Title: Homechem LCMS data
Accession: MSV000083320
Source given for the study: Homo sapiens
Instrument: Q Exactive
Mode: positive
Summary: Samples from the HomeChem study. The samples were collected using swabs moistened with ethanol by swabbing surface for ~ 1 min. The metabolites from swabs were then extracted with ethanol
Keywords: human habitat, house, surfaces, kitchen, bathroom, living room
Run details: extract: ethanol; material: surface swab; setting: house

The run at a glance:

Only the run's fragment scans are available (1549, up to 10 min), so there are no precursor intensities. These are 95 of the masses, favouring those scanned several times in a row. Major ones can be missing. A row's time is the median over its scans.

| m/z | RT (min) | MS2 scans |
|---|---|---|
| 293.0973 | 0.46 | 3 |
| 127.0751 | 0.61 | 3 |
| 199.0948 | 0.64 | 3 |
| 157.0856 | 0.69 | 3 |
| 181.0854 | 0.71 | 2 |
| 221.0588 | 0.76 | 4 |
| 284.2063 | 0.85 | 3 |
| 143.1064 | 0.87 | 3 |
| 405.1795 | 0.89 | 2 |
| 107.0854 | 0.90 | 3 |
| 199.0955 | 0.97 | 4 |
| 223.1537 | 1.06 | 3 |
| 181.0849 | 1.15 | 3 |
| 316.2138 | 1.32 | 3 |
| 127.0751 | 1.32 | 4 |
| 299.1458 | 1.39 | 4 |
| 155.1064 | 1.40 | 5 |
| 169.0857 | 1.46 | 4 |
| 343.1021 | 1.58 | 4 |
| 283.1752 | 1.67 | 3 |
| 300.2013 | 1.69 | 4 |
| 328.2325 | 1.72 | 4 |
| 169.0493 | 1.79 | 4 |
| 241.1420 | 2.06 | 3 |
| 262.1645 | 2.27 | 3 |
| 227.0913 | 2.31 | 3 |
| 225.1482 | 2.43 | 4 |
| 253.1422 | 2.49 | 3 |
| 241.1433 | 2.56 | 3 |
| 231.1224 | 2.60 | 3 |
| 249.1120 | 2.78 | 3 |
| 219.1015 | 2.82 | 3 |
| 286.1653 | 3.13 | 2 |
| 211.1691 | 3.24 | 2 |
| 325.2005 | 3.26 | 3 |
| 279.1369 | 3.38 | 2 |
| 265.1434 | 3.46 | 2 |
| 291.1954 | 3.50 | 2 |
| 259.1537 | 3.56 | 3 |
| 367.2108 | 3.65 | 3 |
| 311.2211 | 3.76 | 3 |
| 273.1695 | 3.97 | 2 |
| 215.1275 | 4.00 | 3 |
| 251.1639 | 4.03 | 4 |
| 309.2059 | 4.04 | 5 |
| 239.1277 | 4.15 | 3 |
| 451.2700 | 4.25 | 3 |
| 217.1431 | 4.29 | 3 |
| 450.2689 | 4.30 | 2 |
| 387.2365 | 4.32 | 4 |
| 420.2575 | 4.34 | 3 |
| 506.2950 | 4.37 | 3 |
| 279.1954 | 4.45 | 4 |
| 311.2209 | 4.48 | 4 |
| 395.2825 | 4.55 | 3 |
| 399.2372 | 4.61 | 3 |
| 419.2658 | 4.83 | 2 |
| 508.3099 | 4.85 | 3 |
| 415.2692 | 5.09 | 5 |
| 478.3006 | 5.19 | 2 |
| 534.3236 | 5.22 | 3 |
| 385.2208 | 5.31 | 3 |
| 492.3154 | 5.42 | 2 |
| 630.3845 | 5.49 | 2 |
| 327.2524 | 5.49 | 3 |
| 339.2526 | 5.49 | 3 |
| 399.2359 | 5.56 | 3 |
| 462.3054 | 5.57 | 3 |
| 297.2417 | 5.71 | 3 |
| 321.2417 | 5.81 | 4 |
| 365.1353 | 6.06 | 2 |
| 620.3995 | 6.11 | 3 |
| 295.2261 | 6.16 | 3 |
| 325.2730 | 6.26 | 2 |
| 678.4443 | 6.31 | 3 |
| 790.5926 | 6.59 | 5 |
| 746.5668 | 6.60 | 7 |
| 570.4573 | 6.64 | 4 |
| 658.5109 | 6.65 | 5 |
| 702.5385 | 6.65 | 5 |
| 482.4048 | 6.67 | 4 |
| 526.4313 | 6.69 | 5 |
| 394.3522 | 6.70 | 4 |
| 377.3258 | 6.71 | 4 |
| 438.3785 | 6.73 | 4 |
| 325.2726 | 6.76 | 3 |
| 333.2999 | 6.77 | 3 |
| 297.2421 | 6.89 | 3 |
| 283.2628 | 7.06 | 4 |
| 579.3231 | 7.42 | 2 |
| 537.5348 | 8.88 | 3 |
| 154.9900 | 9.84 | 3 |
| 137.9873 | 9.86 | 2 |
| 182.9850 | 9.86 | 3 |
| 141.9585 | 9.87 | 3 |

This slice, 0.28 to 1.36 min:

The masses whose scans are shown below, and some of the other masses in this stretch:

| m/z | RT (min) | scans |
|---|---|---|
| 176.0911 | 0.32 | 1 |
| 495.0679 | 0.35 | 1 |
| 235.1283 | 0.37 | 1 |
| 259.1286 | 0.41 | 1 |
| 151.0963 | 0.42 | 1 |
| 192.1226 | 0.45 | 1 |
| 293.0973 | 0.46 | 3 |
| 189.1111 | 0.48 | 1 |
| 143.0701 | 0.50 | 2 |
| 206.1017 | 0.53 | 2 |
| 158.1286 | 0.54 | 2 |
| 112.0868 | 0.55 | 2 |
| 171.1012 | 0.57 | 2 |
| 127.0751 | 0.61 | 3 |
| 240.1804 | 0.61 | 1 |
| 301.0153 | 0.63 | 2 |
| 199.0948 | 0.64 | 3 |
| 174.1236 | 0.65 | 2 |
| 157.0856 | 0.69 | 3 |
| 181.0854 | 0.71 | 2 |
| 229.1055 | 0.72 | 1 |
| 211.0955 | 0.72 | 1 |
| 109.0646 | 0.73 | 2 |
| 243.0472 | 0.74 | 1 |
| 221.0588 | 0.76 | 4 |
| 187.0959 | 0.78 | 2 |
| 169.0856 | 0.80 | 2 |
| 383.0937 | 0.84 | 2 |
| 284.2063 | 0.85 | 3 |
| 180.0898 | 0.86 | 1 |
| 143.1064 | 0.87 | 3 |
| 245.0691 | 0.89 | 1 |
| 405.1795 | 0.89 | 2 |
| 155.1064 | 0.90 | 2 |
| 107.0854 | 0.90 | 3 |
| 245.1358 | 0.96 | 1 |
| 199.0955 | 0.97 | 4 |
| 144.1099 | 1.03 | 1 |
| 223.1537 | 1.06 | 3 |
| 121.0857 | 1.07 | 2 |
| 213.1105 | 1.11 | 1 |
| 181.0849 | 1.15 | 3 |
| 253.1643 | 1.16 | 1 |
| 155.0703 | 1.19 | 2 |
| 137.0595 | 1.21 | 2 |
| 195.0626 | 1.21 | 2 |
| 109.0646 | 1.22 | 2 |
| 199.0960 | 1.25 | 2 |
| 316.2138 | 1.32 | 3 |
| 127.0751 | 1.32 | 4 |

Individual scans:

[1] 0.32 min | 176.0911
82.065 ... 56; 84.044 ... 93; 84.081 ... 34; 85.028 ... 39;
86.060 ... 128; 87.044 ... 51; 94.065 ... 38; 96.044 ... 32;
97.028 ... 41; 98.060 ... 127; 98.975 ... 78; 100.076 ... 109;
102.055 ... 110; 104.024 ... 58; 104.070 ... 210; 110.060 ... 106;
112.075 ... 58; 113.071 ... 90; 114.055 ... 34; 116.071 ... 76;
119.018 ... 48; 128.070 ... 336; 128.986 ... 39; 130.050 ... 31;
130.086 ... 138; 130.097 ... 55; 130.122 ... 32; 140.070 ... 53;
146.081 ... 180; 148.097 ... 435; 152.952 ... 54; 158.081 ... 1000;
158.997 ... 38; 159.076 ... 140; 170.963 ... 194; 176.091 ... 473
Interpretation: Best ion formula, uncertain: C7H14NO4+.
Peak assignments: m/z 82.065 C5H8N+ loss of C2H6O4; m/z 84.044 C4H6NO+ loss of C3H8O3; m/z 86.060 C4H8NO+ loss of C3H6O3; m/z 87.044 C4H7O2+ loss of C3H7NO2; m/z 97.028 C5H5O2+; m/z 98.060 C5H8NO+ loss of C2H6O3; m/z 100.076 C5H10NO+ loss of C2H4O3; m/z 102.055 C4H8NO2+ loss of C3H6O2; m/z 104.070 C4H10NO2+ loss of C3H4O2; m/z 110.060 C6H8NO+; m/z 112.075 C6H10NO+ loss of CH2O2 + H2O; m/z 116.071 C5H10NO2+ loss of C2H4O2; m/z 128.070 C6H10NO2+ loss of CH4O2; m/z 130.086 C6H12NO2+ loss of CH2O2; m/z 140.070 C7H10NO2+ loss of 2 H2O; m/z 146.081 C6H12NO3+ loss of CH2O; m/z 148.097 C6H14NO3+ loss of CO; m/z 158.081 C7H12NO3+ loss of H2O; m/z 176.091 C7H14NO4+ precursor

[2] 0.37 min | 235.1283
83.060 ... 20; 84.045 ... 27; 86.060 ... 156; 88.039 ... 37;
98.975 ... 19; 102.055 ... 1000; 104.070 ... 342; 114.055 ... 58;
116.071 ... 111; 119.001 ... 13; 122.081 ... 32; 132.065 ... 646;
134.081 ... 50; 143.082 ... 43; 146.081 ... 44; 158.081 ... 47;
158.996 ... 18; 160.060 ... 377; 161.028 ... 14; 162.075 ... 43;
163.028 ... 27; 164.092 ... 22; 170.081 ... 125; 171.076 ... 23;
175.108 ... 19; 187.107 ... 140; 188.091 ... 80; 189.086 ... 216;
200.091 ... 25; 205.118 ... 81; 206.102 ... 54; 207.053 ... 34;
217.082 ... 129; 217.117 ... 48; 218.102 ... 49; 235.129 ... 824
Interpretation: The ion is C9H19N2O5+.
Peak assignments: m/z 86.060 C4H8NO+; m/z 102.055 C4H8NO2+; m/z 104.070 C4H10NO2+; m/z 114.055 C5H8NO2+; m/z 116.071 C5H10NO2+; m/z 132.065 C5H10NO3+; m/z 134.081 C5H12NO3+; m/z 143.082 C6H11N2O2+ loss of C3H8O3; m/z 146.081 C6H12NO3+ loss of C3H7NO2; m/z 158.081 C7H12NO3+ loss of C2H7NO2; m/z 160.060 C6H10NO4+ loss of C3H9NO; m/z 162.075 C6H12NO4+ loss of C3H7NO; m/z 170.081 C8H12NO3+; m/z 187.107 C8H15N2O3+ loss of CH4O2; m/z 188.091 C8H14NO4+ loss of CH5NO; m/z 189.086 C7H13N2O4+ loss of C2H6O; m/z 205.118 C8H17N2O4+ loss of CH2O; m/z 206.102 C8H16NO5+ loss of CH3N; m/z 217.117 C9H17N2O4+ loss of H2O; m/z 218.102 C9H16NO5+ loss of NH3; m/z 235.129 C9H19N2O5+ precursor

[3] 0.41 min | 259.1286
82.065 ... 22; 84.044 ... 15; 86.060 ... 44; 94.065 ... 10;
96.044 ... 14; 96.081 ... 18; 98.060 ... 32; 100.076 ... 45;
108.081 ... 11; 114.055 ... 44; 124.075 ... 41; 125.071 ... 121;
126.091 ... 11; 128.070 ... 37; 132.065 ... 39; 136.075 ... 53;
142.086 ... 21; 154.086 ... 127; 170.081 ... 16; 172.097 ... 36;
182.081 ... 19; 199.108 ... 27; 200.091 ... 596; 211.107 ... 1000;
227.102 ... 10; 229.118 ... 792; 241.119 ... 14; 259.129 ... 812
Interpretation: Best ion formula, uncertain: C11H19N2O5+.
Peak assignments: m/z 86.060 C4H8NO+; m/z 100.076 C5H10NO+; m/z 114.055 C5H8NO2+; m/z 124.075 C7H10NO+; m/z 125.071 C6H9N2O+; m/z 136.075 C8H10NO+; m/z 154.086 C8H12NO2+; m/z 200.091 C9H14NO4+ loss of C2H5NO; m/z 211.107 C10H15N2O3+ loss of CH4O2; m/z 229.118 C10H17N2O4+ loss of CH2O; m/z 259.129 C11H19N2O5+ precursor

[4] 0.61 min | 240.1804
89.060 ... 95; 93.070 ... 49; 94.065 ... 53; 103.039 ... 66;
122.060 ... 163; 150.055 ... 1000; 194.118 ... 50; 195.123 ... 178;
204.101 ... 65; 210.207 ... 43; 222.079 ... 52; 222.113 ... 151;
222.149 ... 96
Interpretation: The ion is C10H26NO5+. A better scan would help confirm this.

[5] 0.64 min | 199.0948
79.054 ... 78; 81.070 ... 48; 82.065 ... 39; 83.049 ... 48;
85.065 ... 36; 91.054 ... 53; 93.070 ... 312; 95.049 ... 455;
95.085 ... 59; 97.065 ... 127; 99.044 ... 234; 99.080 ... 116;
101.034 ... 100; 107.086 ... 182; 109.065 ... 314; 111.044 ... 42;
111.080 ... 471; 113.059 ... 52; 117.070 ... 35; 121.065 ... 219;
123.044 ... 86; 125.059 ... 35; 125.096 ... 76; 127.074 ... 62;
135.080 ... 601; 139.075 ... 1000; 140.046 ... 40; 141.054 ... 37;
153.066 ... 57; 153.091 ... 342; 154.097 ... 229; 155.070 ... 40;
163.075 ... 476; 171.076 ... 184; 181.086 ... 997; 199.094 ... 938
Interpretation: Low-mass fragments fit 171.076 C7H11N2O3+, 154.097 C7H12N3O+, 123.044 C7H7O2+, 111.080 C7H11O+, 109.065 C7H9O+, 107.086 C8H11+, 99.080 C6H11O+, 99.044 C5H7O2+, 95.085 C7H11+, 95.049 C6H7O+, 93.070 C7H9+, 91.054 C7H7+, 79.054 C6H7+.

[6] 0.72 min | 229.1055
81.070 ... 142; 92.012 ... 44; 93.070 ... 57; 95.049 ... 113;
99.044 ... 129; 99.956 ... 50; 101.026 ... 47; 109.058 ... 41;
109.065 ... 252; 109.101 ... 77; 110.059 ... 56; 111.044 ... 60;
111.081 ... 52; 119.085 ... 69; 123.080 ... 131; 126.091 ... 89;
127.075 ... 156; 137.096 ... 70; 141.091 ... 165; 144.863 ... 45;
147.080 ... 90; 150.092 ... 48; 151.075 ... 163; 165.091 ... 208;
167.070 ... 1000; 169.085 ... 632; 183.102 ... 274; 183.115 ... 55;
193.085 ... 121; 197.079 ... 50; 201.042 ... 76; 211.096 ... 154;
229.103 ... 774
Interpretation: Precursor loses H2O to 211.096, 2 H2O to 193.085, C2H4O2 to 169.085, CH2O2 + H2O to 165.091. Low-mass fragments fit 126.091 C7H12NO+, 119.085 C9H11+, 111.081 C7H11O+, 111.044 C6H7O2+, 109.101 C8H13+, 109.065 C7H9O+, 93.070 C7H9+, 81.070 C6H9+. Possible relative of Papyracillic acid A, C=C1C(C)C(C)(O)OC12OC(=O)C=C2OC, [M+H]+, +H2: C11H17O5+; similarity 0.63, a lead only.

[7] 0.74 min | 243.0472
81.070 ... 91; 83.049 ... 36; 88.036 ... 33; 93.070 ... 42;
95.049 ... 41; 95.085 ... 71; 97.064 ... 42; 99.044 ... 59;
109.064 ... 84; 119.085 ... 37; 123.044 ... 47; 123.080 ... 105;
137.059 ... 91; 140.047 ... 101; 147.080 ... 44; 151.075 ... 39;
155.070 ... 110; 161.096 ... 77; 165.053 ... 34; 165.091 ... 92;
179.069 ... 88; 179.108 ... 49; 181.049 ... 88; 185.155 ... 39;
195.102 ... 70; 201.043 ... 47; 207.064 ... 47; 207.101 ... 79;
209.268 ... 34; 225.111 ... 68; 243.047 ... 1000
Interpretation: Best ion formula, uncertain: C8H12NaO7+. Another ion of the same compound would help confirm this.

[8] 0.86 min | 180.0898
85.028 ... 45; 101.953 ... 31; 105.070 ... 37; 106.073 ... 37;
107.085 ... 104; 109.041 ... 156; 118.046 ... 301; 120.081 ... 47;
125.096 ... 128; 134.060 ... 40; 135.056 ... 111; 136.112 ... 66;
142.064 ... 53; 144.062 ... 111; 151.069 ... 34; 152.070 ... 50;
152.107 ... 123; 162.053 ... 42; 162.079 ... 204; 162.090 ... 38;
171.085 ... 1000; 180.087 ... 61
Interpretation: Precursor loses H2O to 162.079. Low-mass fragments fit 107.085 C8H11+.

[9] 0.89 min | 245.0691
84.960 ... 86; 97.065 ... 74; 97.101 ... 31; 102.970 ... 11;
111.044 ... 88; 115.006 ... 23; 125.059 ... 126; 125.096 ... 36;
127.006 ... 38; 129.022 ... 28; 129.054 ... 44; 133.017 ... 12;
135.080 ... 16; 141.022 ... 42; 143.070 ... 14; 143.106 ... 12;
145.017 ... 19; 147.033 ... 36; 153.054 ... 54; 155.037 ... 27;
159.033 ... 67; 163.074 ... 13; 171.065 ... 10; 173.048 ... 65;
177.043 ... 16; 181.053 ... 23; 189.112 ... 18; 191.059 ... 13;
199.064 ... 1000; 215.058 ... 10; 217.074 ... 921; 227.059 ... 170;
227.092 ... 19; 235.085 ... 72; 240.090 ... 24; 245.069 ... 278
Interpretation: Reads as metal adduct ion.

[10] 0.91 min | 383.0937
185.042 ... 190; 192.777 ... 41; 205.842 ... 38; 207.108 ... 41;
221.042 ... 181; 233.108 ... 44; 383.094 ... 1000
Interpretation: Likely formula C15H20O10 ([M+Na]+, ion C15H20NaO10+).
Peak assignments: m/z 185.042 C6H10NaO5+; m/z 221.042 C9H10NaO5+; m/z 383.094 C15H20NaO10+ precursor
Chance of each structure for C15H20O10 [M+Na]+: Glucosyringic acid, COc1cc(C(=O)O)cc(OC)c1OC1OC(CO)C(O)C(O)C1O, p=0.09; Benzoic acid + 1O, 2MeO, O-Hex, COc1cc(C(=O)OC2OC(CO)C(O)C(O)C2O)cc(OC)c1O, p=0.08; COc1cc(C(=O)OC2OC(CO)C(O)C(O)C2O)cc(O)c1OC, p=0.04; none of these, p=0.79

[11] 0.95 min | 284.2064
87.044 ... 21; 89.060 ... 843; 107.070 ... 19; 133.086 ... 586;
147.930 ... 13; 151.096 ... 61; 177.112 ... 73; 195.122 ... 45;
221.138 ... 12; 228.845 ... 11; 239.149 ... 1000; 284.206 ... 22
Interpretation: Tentatively 3,6,9,12,15-Pentaoxaheptadecan-1-ol, CCOCCOCCOCCOCCOCCO (C12H26O6, [M+NH4]+). Class: Organooxygen compounds.
Peak assignments: m/z 89.060 C4H9O2+; m/z 133.086 C6H13O3+; m/z 151.096 C6H15O4+; m/z 195.122 C8H19O5+ loss of C4H11NO; m/z 239.149 C10H23O6+ loss of C2H7N; m/z 284.206 C12H30NO6+ precursor
Chance of each structure for C12H26O6 [M+NH4]+: 3,6,9,12,15-Pentaoxaheptadecan-1-ol, CCOCCOCCOCCOCCOCCO, p=0.55; none of these, p=0.45

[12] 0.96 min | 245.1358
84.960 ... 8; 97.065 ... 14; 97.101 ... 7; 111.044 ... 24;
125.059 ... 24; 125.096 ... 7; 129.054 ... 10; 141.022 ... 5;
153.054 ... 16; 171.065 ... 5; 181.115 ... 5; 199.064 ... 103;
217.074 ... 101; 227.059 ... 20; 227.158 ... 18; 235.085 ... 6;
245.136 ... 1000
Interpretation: The ion is C10H22NaO5+. Another ion of the same compound would help confirm this.

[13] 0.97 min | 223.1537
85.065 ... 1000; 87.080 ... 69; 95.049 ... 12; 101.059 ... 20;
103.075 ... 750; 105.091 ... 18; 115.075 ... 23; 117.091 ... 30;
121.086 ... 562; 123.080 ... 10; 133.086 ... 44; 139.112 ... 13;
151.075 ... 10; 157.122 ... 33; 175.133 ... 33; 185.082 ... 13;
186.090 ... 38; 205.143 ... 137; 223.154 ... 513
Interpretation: Tentatively CC(CO)(CO)COCC(C)(CO)CO (C10H22O5, [M+H]+).
Peak assignments: m/z 85.065 C5H9O+; m/z 87.080 C5H11O+; m/z 103.075 C5H11O2+; m/z 133.086 C6H13O3+ loss of C4H10O2; m/z 205.143 C10H21O4+ loss of H2O; m/z 223.154 C10H23O5+ precursor
Chance of each structure for C10H22O5 [M+H]+: CC(CO)(CO)COCC(C)(CO)CO, p=0.53; CCC(O)(CO)COCC(O)(CC)CO, p=0.05; none of these, p=0.42

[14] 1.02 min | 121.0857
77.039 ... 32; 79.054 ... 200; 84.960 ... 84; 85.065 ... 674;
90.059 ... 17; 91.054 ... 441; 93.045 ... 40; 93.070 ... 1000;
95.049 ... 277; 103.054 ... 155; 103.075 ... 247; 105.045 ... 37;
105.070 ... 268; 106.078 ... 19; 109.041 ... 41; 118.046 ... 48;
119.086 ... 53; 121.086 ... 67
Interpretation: The ion is C5H13O3+. May be an in-source fragment.

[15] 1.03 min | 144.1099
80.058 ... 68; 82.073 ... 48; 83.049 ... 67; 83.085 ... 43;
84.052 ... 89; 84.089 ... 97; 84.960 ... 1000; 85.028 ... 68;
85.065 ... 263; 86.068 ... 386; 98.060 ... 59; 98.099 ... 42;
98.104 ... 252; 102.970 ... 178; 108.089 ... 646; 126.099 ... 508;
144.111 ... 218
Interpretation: The ion is C8H15O2+. The selected precursor is its M+1 isotope peak.

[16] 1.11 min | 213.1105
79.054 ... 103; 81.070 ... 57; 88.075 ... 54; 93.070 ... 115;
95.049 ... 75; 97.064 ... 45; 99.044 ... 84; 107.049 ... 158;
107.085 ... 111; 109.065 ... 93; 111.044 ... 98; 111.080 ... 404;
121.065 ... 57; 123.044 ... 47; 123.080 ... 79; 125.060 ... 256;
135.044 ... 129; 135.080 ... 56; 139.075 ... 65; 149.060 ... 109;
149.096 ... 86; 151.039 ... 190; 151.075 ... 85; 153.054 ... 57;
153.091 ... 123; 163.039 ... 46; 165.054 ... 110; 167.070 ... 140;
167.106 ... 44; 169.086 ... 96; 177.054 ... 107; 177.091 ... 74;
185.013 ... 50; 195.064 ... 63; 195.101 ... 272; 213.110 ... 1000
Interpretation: Best ion formula, uncertain: C9H18NaO4+. A better scan would help confirm this.
Peak assignments: m/z 79.054 C6H7+; m/z 81.070 C6H9+; m/z 93.070 C7H9+; m/z 95.049 C6H7O+; m/z 97.064 C6H9O+; m/z 99.044 C5H7O2+; m/z 107.049 C7H7O+; m/z 107.085 C8H11+; m/z 109.065 C7H9O+; m/z 111.044 C6H7O2+; m/z 111.080 C7H11O+; m/z 121.065 C8H9O+; m/z 125.060 C7H9O2+; m/z 139.075 C8H11O2+; m/z 153.091 C9H13O2+; m/z 213.110 C9H18NaO4+ precursor

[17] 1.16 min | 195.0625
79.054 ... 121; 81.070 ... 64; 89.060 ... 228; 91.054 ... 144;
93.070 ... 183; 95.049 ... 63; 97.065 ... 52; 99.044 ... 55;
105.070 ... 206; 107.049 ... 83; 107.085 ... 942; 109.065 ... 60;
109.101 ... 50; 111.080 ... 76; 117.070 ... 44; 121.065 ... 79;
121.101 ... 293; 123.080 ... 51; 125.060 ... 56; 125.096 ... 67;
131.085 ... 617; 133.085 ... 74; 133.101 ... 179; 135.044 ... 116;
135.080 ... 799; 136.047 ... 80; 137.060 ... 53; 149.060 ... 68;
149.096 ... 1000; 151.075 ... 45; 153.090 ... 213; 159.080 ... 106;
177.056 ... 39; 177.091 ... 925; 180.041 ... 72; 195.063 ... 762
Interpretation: Best ion formula, uncertain: C8H12NaO4+.

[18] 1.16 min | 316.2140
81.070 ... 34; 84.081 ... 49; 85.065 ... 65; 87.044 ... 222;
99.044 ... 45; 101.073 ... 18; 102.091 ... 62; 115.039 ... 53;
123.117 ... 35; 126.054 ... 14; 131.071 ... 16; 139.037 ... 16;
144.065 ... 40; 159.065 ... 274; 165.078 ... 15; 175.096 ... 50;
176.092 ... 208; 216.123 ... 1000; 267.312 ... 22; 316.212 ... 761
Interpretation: Low-mass fragments fit 115.039 C5H7O3+, 102.091 C5H12NO+, 87.044 C4H7O2+, 85.065 C5H9O+.

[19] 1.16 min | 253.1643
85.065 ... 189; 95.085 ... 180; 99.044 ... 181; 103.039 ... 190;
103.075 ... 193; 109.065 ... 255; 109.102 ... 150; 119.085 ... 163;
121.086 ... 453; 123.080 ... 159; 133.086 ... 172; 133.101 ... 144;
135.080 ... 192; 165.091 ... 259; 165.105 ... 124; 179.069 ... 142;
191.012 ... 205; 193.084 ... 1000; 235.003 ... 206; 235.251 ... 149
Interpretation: Likely formula C11H24O6 ([M+H]+, ion C11H25O6+). A better scan would help confirm this.
Peak assignments: m/z 85.065 C5H9O+; m/z 95.085 C7H11+; m/z 99.044 C5H7O2+; m/z 103.039 C4H7O3+; m/z 103.075 C5H11O2+; m/z 109.065 C7H9O+; m/z 109.102 C8H13+; m/z 119.085 C9H11+; m/z 133.086 C6H13O3+; m/z 133.101 C10H13+; m/z 165.091 C10H13O2+

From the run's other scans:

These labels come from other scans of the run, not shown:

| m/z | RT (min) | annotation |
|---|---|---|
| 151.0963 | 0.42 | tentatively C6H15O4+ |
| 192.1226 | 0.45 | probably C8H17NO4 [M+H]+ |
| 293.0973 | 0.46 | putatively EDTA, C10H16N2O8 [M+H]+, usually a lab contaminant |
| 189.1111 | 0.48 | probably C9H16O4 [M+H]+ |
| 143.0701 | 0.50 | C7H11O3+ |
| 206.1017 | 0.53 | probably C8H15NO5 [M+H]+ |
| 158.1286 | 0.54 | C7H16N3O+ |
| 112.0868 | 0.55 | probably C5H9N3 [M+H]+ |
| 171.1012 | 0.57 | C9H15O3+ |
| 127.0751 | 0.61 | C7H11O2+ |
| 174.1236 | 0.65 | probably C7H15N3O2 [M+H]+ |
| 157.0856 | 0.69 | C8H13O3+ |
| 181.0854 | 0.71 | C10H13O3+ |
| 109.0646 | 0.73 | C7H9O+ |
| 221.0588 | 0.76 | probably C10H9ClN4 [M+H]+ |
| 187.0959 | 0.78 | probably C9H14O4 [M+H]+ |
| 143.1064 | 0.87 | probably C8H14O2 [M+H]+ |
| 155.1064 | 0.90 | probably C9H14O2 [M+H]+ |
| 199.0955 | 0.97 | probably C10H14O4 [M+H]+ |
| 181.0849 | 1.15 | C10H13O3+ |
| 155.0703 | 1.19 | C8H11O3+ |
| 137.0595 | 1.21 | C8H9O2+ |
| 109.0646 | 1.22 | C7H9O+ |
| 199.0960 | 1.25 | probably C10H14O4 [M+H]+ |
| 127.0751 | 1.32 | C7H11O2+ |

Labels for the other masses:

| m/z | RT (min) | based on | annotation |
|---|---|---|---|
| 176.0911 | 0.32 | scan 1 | tentatively C7H14NO4+ |
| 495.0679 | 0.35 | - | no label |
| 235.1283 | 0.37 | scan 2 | C9H19N2O5+ |
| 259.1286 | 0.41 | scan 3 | tentatively C11H19N2O5+ |
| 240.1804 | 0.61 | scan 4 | probably C10H26NO5+ |
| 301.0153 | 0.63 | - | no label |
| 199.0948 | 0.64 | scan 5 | no label |
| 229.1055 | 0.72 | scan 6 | no label |
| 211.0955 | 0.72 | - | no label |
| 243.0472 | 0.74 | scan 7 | tentatively C8H12NaO7+ |
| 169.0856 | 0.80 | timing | probably [M+H-H2O]+ of the molecule that gives 187.0959 (C9H14O4) |
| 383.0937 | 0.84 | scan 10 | probably C15H20O10 [M+Na]+ |
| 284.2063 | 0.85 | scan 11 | tentatively 3,6,9,12,15-Pentaoxaheptadecan-1-ol, C12H26O6 [M+NH4]+, usually a lab contaminant |
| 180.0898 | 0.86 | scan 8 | no label |
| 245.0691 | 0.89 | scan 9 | probably a metal adduct ion |
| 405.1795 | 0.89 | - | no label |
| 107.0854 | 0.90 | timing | probably [M+H-2H2O]+ of the molecule that gives 143.1064 (C8H14O2) |
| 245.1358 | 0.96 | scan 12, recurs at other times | probably C10H22NaO5+ (perhaps background, or a peak's tail) |
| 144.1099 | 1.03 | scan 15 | perhaps an isotope peak of C8H15O2+ |
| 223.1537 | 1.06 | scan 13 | tentatively CC(CO)(CO)COCC(C)(CO)CO, C10H22O5 [M+H]+ |
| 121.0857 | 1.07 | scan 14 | probably C5H13O3+ |
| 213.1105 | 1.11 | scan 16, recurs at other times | tentatively C9H18NaO4+ (perhaps background, or a peak's tail) |
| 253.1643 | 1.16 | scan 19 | probably C11H24O6 [M+H]+ |
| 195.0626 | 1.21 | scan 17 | tentatively C8H12NaO4+ |
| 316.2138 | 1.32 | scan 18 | no label |

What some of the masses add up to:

- At 0.78 min, 2 masses probably come from one molecule, C9H14O4: 187.0959 [M+H]+ and 169.0856 [M+H-H2O]+.
- At 0.87 min, 2 masses probably come from one molecule, C8H14O2: 143.1064 [M+H]+ and 107.0854 [M+H-2H2O]+.